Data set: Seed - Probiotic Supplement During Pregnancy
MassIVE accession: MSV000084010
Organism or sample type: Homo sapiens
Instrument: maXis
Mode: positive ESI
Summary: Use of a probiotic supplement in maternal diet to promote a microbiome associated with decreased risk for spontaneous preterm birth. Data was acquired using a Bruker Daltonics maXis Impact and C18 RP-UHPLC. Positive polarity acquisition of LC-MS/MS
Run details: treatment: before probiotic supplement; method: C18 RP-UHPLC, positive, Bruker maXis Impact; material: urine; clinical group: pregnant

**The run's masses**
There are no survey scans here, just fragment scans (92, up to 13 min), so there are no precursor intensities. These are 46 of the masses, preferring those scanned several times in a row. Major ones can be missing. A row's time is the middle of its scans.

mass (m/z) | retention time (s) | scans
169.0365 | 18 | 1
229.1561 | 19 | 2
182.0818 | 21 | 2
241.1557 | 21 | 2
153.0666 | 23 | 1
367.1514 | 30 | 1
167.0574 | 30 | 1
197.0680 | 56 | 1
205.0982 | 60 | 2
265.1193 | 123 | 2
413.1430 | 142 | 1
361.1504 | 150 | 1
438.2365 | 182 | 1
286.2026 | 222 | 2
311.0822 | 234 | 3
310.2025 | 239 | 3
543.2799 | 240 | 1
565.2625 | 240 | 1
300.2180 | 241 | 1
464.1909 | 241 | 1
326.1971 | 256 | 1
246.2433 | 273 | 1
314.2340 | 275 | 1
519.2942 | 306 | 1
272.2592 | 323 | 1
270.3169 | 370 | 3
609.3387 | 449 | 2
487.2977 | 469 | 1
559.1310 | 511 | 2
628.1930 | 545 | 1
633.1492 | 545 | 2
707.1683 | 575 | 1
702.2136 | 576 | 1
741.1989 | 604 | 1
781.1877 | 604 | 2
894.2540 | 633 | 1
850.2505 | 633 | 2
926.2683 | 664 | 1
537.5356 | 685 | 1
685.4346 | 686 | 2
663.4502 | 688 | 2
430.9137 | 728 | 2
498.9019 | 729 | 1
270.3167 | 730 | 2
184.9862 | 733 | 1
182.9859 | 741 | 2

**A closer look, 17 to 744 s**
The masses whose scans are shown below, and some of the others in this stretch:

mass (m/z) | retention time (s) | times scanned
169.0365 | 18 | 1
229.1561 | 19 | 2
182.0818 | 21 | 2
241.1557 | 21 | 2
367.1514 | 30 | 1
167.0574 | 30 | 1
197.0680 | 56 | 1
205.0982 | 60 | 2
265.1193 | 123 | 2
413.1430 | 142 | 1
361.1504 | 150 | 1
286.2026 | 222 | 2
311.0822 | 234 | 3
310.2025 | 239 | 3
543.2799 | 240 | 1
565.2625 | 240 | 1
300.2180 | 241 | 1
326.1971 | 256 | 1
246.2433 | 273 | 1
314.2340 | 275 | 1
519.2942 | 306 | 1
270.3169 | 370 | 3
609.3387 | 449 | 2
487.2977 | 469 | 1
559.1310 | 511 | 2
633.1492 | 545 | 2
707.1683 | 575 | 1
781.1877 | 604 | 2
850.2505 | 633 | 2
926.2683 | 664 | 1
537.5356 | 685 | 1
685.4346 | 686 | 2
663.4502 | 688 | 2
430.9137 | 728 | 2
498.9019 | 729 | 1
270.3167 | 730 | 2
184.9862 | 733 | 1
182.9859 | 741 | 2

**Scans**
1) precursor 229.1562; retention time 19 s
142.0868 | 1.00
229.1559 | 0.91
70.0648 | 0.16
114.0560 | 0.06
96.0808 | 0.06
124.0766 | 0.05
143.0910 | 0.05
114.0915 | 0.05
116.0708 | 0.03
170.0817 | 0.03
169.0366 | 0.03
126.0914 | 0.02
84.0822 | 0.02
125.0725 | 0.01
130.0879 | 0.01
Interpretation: Tentatively Tmap, CC(C(=O)N1CCCC1C(=O)[O-])[N+](C)(C)C (C11H21N2O3, [M]+). Confidence 0.68.
Structure candidates, most likely first:
  Tmap, CC(C(=O)N1CCCC1C(=O)[O-])[N+](C)(C)C as [M]+: 68%
  C[N+](C)(C)CCC(=O)N1CCCC1C(=O)O as [M]+ (in silico): 3%
  other: 29%
Peak formulas, by exact mass:
  70.0648: C4H8N+
  96.0808: C6H10N+
  114.0560: C5H8NO2+
  114.0915: C6H12NO+
  124.0766: C7H10NO+
  142.0868: C7H12NO2+ (loss of C4H9NO)
  229.1559: precursor

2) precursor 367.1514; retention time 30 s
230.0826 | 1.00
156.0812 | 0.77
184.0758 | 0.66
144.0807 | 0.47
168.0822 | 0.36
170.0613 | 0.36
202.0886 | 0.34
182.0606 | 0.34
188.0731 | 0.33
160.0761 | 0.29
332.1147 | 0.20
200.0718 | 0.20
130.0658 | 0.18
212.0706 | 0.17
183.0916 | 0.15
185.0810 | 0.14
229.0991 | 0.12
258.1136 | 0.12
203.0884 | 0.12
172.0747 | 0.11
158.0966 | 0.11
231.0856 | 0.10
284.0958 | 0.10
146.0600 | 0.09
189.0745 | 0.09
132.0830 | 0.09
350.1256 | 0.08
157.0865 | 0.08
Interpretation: Precursor loses H2O + NH3 to 332.1147. Candidate ion formulas, none certain: C17H23N2O7+ 0.49.

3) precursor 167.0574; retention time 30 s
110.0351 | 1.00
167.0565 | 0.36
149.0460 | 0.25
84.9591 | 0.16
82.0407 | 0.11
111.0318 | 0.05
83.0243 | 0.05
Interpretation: Tentatively 1-Methylxanthine, Cn1c(=O)[nH]c2nc[nH]c2c1=O (C6H6N4O2, [M+H]+). Confidence 0.52.
Structure candidates for C6H6N4O2 [M+H]+, most likely first:
  1-Methylxanthine, Cn1c(=O)[nH]c2nc[nH]c2c1=O: 52%
  3-imino-5-methylpyrrolo[3,4-c]pyrazole-4,6-diol, Cn1c(O)c2c(c1O)C(=N)N=N2: 10%
  5-hydroxy-4,7-dihydro-1H-imidazo[4,5-e][1,4]diazepin-8-one, O=C1NC=C(O)Nc2nc[nH]c21: 5%
  other: 33%
Peak formulas, by exact mass:
  82.0407: C3H4N3+ (loss of C3H3NO2)
  83.0243: C3H3N2O+ (loss of C3H4N2O)
  110.0351: C4H4N3O+ (loss of C2H3NO)
  149.0460: C6H5N4O+ (loss of H2O)
  167.0565: precursor

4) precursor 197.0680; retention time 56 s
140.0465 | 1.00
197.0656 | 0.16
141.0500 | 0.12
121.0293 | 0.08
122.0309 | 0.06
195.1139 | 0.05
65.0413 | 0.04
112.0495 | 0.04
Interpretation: Tentatively 1,7-dimethyluric acid, Cn1c(=O)[nH]c2[nH]c(=O)n(C)c2c1=O (C7H8N4O3, [M+H]+). Confidence 0.57. Likely class: Imidazopyrimidines.
Structure candidates for C7H8N4O3 [M+H]+, most likely first:
  1,7-dimethyluric acid, Cn1c(=O)[nH]c2[nH]c(=O)n(C)c2c1=O: 57%
  6,8-dihydroxy-3,7-dimethylpurin-2-one, Cn1c(=O)[nH]c(=O)c2c1[nH]c(=O)n2C: 3%
  other: 40%
Peak formulas, by exact mass:
  112.0495: C4H6N3O+ (loss of C3H3NO2)
  140.0465: C5H6N3O2+ (loss of C2H3NO)
  197.0656: precursor

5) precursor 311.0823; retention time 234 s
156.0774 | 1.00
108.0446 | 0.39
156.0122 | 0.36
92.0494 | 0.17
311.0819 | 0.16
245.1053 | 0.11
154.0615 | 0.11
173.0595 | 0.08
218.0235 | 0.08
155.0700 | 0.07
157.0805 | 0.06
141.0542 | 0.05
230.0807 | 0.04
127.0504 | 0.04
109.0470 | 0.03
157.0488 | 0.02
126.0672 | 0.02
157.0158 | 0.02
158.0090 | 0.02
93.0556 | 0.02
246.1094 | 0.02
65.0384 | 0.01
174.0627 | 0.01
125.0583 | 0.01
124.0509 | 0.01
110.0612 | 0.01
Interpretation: Likely Sulfadimethoxine, COc1cc(NS(=O)(=O)c2ccc(N)cc2)nc(OC)n1 (C12H14N4O4S, [M+H]+). Confidence 0.79.
Structure candidates for C12H14N4O4S [M+H]+, most likely first:
  Sulfadimethoxine, COc1cc(NS(=O)(=O)c2ccc(N)cc2)nc(OC)n1: 79%
  sulphamoprine, COc1cc(OC)nc(NS(=O)(=O)c2ccc(N)cc2)n1: 9%
  Sulfadoxine, COc1ncnc(NS(=O)(=O)c2ccc(N)cc2)c1OC: 5%
  other: 7%
Peak formulas, by exact mass:
  92.0494: C6H6N+ (piece *c1ccc(N)cc1)
  108.0446: C6H6NO+
  141.0542: C7H9O3+
  154.0615: C6H8N3O2+ (piece *Nc1cc(OC)nc(OC)n1)
  155.0700: C8H11O3+
  156.0122: C6H6NO2S+ (piece *S(=O)(=O)c1ccc(N)cc1)
  156.0774: C6H10N3O2+ (piece *Nc1cc(OC)nc(OC)n1)
  218.0235: C6H8N3O4S+ (piece *S(=O)(=O)Nc1cc(OC)nc(OC)n1)
  245.1053: C12H13N4O2+ (loss of H2O2S)
  311.0819: precursor

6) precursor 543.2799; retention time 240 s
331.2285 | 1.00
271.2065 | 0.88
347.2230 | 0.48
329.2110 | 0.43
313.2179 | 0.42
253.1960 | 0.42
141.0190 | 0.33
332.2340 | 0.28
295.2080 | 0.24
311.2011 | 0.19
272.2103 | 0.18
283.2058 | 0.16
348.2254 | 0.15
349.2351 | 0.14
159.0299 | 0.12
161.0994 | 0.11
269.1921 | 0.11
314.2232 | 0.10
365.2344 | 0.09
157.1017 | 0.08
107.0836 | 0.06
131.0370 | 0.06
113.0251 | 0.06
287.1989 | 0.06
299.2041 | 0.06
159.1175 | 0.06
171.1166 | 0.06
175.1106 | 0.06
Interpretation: Likely formula C27H42O11 ([M+H]+, ion C27H43O11+). Confidence 0.73.
Structure candidates for C27H42O11 [M+H]+, most likely first:
  Cortolone-3-glucuronide, CC12CC(OC3OC(C(=O)O)C(O)C(O)C3O)CCC1CCC1C2C(=O)CC2(C)C1CCC2(O)C(O)CO: 27%
  CC12CCC(O)CC1CCC1C2C(O)CC2(C)C1CCC2(O)C(=O)COC1OC(C(=O)O)C(O)C(O)C1O: 10%
  CC12CCC(OC3OC(C(=O)O)C(O)C(O)C3O)CC1CCC1C2C(=O)CC2(C)C1CCC2(O)C(O)CO: 9%
  CC12CCC(O)CC1CCC1C2C(=O)CC2(C)C1CCC2(OC(=O)C(O)C(O)C(O)C(O)CO)C(=O)CO: 5%
  other: 49%
Peak formulas, by exact mass:
  113.0251: C5H5O3+
  141.0190: C6H5O4+
  157.1017: C12H13+
  159.0299: C6H7O5+
  159.1175: C12H15+
  171.1166: C13H15+
  175.1106: C12H15O+
  253.1960: C19H25+
  269.1921: C19H25O+
  271.2065: C19H27O+
  283.2058: C20H27O+
  287.1989: C19H27O2+
  295.2080: C21H27O+
  299.2041: C20H27O2+
  313.2179: C21H29O2+
  329.2110: C21H29O3+
  331.2285: C21H31O3+
  347.2230: C21H31O4+
  349.2351: C21H33O4+
  365.2344: C21H33O5+

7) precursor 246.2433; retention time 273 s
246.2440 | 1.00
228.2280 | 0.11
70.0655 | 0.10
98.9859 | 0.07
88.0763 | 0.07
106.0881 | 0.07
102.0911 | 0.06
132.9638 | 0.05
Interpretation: The ion is C14H32NO2+. Confidence 1.00.

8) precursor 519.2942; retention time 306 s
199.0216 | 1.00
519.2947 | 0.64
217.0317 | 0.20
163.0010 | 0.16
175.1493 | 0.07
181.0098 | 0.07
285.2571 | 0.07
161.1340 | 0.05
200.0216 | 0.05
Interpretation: [M+Na]+ of C27H44O8; probably Pregnanediol glucuronide, CC(O)C1CCC2C3CCC4CC(OC5OC(C(=O)O)C(O)C(O)C5O)CCC4(C)C3CCC12C or a near isomer. Confidence 0.71.
Peak formulas, by exact mass:
  161.1340: C12H17+
  163.0010: C6H4NaO4+
  175.1493: C13H19+
  181.0098: C6H6NaO5+
  199.0216: C6H8NaO6+
  217.0317: C6H10NaO7+
  519.2947: precursor

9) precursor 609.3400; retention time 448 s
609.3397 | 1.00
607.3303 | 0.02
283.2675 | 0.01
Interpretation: Tentative composition C34H50NaO8+. A better scan would help confirm this.

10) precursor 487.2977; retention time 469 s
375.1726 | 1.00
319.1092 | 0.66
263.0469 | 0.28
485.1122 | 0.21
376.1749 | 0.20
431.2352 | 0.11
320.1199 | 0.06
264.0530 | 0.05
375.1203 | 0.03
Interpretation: Tentatively CC(C)(C)c1cc2c(c(C(C)(C)C)c1)OP(=O)(O)Oc1c(cc(C(C)(C)C)cc1C(C)(C)C)C2 (C29H43O4P, [M+H]+). Confidence 0.58.
Structure candidates for C29H43O4P [M+H]+, most likely first:
  CC(C)(C)c1cc2c(c(C(C)(C)C)c1)OP(=O)(O)Oc1c(cc(C(C)(C)C)cc1C(C)(C)C)C2: 58%
  other: 42%
Peak formulas, by exact mass:
  319.1092: C17H20O4P+
  375.1726: C21H28O4P+
  431.2352: C25H36O4P+ (loss of C4H8)

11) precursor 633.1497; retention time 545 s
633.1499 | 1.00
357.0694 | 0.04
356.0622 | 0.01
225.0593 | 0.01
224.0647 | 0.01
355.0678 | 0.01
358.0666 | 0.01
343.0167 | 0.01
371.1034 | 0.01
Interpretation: Candidate ion formulas, none certain: C29H29O16+ 0.23.

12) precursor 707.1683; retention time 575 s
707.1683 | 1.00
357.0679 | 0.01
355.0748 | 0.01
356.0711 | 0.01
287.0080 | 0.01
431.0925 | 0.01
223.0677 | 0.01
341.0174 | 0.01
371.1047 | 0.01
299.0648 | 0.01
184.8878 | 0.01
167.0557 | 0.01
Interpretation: Reads as siloxane background ion. A better scan would help confirm this. Confidence 0.93.

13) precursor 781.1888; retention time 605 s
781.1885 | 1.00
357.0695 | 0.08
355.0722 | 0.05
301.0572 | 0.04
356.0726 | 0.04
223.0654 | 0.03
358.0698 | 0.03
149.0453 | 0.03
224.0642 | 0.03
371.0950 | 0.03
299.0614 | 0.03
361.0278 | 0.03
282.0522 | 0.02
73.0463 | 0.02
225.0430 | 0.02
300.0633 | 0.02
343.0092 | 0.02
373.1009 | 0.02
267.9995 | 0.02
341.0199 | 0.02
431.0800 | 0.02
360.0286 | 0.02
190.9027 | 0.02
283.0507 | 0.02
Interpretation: Reads as siloxane background ion. A better scan would help confirm this. Confidence 0.93.

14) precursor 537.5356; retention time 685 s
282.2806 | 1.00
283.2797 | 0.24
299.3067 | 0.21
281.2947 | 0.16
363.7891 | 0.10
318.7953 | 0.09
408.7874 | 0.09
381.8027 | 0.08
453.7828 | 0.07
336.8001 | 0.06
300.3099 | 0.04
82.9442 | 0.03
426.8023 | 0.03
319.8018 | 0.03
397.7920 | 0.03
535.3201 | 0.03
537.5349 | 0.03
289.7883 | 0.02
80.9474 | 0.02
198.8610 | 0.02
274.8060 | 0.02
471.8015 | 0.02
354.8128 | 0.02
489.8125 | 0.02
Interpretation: Tentatively N-[2-(hexadecanoylamino)ethyl]hexadecanamide, CCCCCCCCCCCCCCCC(=O)NCCNC(=O)CCCCCCCCCCCCCCC or a related isomer (C34H68N2O2, [M+H]+). A better scan would help confirm this. Confidence 0.56.
Peak formulas, by exact mass:
  281.2947: C18H37N2+
  282.2806: C18H36NO+
  299.3067: C18H39N2O+
  537.5349: precursor

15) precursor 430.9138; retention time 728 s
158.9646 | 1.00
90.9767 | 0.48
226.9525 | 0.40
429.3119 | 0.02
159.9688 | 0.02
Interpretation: Reads as salt cluster ion. Confidence 0.80.

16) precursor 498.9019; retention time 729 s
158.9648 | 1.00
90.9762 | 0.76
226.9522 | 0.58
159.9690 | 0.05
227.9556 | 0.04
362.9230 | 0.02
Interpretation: Reads as salt cluster ion. Confidence 0.96.

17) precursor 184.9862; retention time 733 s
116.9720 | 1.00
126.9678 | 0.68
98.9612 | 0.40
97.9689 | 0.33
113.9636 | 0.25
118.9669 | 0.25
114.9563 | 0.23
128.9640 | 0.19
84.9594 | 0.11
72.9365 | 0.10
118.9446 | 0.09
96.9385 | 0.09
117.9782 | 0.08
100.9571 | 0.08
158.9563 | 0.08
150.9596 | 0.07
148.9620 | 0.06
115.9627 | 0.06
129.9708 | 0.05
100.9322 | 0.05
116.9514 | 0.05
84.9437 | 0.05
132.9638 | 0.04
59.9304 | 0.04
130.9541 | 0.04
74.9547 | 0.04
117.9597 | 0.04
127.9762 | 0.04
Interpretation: Reads as inorganic or metal-containing ion. Confidence 0.80.

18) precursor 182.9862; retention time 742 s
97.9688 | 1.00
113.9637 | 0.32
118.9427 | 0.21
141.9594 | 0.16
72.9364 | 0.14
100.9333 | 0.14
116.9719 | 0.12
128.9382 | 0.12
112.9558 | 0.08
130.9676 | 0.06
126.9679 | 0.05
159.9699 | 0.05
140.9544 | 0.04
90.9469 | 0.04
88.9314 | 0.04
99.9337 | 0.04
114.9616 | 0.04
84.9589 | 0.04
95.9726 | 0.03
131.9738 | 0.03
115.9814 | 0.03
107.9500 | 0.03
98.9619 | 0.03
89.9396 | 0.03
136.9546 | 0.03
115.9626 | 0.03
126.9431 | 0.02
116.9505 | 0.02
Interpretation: Reads as inorganic or metal-containing ion. Confidence 0.80.

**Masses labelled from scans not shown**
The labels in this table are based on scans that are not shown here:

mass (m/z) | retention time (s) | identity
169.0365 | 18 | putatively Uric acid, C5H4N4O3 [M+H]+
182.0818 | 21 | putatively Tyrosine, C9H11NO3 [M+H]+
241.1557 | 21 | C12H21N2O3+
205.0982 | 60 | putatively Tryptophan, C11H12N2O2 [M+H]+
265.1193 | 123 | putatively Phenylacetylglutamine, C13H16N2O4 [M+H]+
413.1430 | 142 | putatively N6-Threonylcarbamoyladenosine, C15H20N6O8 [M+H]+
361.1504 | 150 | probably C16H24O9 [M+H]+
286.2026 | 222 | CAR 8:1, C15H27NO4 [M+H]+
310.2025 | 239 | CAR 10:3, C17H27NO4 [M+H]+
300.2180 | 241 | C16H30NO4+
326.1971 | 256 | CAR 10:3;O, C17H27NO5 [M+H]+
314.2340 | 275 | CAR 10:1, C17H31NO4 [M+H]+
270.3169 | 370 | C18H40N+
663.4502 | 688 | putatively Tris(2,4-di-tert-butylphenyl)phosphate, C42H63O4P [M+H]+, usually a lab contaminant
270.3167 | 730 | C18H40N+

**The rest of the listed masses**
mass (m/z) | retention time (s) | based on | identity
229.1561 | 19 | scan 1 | tentatively Tmap, C11H21N2O3 [M]+
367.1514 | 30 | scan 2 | unlabelled
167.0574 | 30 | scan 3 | tentatively 1-Methylxanthine, C6H6N4O2 [M+H]+
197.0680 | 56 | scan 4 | tentatively 1,7-dimethyluric acid, C7H8N4O3 [M+H]+
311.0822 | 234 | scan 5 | likely Sulfadimethoxine, C12H14N4O4S [M+H]+, often an added standard
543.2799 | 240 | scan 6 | probably C27H42O11 [M+H]+
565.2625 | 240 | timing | probably [M+Na]+ of the molecule that gives 543.2799 (C27H42O11)
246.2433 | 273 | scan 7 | C14H32NO2+
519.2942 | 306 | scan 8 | likely Pregnanediol glucuronide or an isomer, C27H44O8 [M+Na]+
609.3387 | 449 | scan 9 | tentatively C34H50NaO8+
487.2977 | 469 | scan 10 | tentatively CC(C)(C)c1cc2c(c(C(C)(C)C)c1)OP(=O)(O)Oc1c(cc(C(C)(C)C)cc1C(C)(C)C)C2, C29H43O4P [M+H]+, usually a lab contaminant
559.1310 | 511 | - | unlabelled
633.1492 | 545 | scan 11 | unlabelled
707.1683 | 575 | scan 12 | probably a siloxane background ion
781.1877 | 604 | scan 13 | probably a siloxane background ion
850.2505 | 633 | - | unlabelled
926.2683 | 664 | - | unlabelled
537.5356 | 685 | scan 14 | tentatively N-[2-(hexadecanoylamino)ethyl]hexadecanamide or an isomer, C34H68N2O2 [M+H]+, usually a lab contaminant
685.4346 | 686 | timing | probably [M+Na]+ of the molecule that gives 663.4502 (putatively Tris(2,4-di-tert-butylphenyl)phosphate), usually a lab contaminant
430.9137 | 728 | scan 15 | probably a salt cluster ion
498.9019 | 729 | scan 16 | probably a salt cluster ion
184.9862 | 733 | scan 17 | probably an inorganic or metal-containing ion
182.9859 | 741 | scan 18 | probably an inorganic or metal-containing ion

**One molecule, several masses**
- At 240 s, 2 masses probably come from one molecule, C27H42O11: 543.2799 [M+H]+ and 565.2625 [M+Na]+.
- At 688 s, 2 masses probably come from one molecule, putatively Tris(2,4-di-tert-butylphenyl)phosphate (C42H63O4P), usually a lab contaminant: 663.4502 [M+H]+ and 685.4346 [M+Na]+.